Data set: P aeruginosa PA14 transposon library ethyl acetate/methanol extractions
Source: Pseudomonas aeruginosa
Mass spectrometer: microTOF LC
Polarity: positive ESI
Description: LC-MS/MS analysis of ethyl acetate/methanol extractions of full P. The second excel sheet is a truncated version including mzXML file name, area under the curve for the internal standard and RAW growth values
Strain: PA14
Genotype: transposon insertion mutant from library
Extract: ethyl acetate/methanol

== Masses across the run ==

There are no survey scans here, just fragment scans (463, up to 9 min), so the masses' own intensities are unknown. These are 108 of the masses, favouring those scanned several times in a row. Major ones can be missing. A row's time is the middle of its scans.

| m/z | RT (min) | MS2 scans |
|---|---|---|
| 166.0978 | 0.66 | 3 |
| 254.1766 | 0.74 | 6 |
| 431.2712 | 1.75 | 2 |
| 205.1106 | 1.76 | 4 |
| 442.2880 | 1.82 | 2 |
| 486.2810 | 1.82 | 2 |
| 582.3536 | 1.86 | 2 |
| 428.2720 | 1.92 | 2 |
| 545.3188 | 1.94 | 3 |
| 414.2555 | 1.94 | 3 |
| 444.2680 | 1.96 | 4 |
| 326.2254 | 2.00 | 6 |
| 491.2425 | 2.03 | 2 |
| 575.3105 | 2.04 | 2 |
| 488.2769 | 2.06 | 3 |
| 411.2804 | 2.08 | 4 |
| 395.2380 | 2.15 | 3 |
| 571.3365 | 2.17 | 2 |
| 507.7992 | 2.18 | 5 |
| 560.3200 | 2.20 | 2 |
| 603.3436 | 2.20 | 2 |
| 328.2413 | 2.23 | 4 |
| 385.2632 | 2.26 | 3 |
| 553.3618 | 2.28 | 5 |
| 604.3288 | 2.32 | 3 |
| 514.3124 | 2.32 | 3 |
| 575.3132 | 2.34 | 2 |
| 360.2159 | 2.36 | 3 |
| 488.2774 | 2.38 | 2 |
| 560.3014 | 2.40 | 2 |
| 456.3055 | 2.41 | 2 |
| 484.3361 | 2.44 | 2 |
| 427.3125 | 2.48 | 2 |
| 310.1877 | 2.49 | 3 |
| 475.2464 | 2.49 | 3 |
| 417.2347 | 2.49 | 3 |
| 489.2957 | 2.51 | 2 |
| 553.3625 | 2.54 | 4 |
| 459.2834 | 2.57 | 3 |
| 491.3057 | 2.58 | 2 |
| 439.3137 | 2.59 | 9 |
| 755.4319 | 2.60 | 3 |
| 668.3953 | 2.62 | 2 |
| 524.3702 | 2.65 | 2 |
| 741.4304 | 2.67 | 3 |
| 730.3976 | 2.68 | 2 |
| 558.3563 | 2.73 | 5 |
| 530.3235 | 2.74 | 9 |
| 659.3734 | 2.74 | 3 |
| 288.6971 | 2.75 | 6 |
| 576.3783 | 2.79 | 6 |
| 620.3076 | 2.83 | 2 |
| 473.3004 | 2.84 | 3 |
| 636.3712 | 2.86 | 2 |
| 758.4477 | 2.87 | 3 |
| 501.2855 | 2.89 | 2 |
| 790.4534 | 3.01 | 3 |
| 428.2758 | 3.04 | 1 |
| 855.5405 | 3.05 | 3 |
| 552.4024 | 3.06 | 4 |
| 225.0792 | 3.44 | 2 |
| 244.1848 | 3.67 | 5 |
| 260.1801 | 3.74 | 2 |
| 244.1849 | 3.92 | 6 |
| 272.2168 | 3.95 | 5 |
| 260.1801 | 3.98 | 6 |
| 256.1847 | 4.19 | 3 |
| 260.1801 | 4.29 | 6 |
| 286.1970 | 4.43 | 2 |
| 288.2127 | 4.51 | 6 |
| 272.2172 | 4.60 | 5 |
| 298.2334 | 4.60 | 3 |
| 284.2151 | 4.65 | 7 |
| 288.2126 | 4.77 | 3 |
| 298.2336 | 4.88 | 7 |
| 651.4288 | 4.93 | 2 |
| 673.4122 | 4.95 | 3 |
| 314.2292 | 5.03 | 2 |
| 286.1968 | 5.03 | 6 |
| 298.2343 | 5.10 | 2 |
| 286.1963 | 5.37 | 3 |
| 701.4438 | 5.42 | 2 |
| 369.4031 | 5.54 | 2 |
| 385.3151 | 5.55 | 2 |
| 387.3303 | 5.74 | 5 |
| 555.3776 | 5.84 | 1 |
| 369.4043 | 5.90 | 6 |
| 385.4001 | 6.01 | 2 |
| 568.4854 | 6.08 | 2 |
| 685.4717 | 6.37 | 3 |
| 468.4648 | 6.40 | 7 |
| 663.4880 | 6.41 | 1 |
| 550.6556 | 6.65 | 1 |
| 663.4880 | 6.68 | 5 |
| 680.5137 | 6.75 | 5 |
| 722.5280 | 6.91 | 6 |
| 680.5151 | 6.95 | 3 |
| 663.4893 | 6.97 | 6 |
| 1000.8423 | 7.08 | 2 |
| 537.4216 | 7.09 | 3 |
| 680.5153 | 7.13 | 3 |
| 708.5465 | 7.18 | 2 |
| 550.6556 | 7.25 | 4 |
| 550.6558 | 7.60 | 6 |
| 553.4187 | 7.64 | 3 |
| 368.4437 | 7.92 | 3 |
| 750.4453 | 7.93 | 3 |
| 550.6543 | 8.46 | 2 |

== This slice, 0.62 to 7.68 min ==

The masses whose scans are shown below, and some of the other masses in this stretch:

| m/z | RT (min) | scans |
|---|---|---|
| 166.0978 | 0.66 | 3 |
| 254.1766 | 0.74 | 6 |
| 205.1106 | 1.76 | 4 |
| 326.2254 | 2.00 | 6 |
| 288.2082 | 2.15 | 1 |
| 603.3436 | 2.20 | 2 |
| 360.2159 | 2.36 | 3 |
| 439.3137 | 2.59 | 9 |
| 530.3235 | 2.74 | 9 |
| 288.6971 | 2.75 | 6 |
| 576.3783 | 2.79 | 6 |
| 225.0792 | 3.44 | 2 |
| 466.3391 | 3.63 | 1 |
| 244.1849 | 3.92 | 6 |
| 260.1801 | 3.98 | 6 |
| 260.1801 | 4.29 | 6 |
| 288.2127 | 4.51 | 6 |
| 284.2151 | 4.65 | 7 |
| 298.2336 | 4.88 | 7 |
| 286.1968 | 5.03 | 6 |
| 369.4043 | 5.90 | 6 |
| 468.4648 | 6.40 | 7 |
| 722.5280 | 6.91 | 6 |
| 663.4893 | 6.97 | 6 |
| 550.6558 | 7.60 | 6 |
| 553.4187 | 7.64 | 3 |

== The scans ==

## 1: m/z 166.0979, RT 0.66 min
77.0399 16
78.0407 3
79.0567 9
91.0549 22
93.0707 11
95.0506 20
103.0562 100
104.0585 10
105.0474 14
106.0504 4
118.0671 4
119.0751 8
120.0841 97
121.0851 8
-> Best ion formula, uncertain: C8H12N3O+. A better scan would help confirm this. Some main peaks are unassigned, so the spectrum may be mixed.

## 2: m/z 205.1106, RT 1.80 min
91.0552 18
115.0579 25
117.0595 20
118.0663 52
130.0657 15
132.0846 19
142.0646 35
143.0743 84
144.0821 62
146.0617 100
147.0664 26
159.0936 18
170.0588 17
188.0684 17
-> Reads as calcium adduct ion (CaC6H19N3O2+). Estimated probability 0.71.

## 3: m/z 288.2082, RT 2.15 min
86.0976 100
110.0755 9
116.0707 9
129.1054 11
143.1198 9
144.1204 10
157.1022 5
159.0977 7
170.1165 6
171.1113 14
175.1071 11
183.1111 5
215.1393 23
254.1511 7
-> [M+H]+ of C17H25N3O; best candidate, uncertain: Proxazole, CCC(c1ccccc1)c1noc(CCN(CC)CC)n1. Estimated probability 0.58.
Peaks: 86.0976: C5H12N+ | 157.1022: C12H13+
Possible structures for C17H25N3O [M+H]+ (probability): Proxazole, CCC(c1ccccc1)c1noc(CCN(CC)CC)n1, p=58% | not listed, p=42%

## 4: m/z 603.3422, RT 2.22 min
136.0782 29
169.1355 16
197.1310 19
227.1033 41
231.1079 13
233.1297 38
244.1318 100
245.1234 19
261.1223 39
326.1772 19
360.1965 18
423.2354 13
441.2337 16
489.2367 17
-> Best ion formula, uncertain: C26H47N6O10+. This ion alone may not settle the call. Estimated probability 0.53.
Peaks: 169.1355: C9H17N2O+ | 197.1310: C15H17+ | 231.1079: C8H15N4O4+ | 245.1234: C9H17N4O4+ | 360.1965: C12H30N3O9+ | 489.2367: C24H33N4O7+

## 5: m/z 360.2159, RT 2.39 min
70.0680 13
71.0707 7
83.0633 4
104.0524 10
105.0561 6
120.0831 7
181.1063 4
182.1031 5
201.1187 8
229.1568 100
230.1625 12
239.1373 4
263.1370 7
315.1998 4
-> Best ion formula, uncertain: C21H30NO4+. A better scan would help confirm this. Estimated probability 0.67.
Peaks: 105.0561: C4H9O3+ | 229.1568: C16H21O+

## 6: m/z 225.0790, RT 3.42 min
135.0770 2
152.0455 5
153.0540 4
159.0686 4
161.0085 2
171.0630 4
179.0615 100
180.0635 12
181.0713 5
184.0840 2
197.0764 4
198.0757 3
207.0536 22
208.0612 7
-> Best ion formula, uncertain: C12H9N4O+.

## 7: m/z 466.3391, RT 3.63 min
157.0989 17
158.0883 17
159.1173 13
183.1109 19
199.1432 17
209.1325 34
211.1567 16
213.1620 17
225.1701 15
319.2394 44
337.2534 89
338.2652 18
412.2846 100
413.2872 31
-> Best ion formula, uncertain: C27H48NO3S+. This spectrum alone may not be enough to confirm it. Estimated probability 0.53.
Peaks: 159.1173: C12H15+ | 209.1325: C16H17+ | 213.1620: C16H21+ | 319.2394: C24H31+ | 412.2846: C23H42NO3S+ loss of C4H6
Possible structures for C27H47NO3S [M+H]+ (probability): CSCCNC(=O)CCC(C)C1CCC2C3CCC4CC(O)CCC4(C)C3CC(O)C12C, p=25% | CSCCNC(=O)CCC(C)C1CCC2C3C(O)CC4CC(O)CCC4(C)C3CCC12C, p=3% | not listed, p=72%

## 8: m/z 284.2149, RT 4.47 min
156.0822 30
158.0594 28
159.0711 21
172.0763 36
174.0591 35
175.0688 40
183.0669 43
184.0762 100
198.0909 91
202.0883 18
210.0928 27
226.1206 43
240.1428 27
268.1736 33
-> Reads as calcium adduct ion (CaC14H32N2O+). Estimated probability 0.83.

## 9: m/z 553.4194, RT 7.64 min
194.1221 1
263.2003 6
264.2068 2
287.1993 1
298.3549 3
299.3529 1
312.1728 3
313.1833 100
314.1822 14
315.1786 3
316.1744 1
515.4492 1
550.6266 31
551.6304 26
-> Best ion formula, uncertain: C34H58NaO4+. A better scan would help confirm this. Some main peaks are unassigned, so the spectrum may be mixed.

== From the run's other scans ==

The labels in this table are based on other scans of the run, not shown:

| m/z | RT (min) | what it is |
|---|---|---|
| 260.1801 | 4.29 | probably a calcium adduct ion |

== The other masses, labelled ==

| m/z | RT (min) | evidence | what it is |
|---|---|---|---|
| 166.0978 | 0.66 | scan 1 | tentatively C8H12N3O+ (the spectrum may be mixed) |
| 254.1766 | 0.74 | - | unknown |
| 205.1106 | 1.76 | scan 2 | probably a calcium adduct ion |
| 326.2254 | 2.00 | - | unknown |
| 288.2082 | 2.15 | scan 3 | tentatively Proxazole, C17H25N3O [M+H]+ |
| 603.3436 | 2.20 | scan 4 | tentatively C26H47N6O10+ |
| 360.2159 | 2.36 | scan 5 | tentatively C21H30NO4+ |
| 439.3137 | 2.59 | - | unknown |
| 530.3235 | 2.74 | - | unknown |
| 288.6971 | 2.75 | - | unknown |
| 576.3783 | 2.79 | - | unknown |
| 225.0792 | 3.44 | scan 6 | tentatively C12H9N4O+ |
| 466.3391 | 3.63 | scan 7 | tentatively C27H48NO3S+ |
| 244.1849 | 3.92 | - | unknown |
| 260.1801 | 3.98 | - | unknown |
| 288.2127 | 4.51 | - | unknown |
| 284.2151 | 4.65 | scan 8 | probably a calcium adduct ion |
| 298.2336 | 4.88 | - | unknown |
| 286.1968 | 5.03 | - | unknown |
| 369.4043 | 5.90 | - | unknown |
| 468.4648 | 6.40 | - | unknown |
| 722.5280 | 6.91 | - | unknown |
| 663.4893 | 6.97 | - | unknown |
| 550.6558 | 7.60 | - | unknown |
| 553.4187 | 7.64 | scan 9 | tentatively C34H58NaO4+ (the spectrum may be mixed) |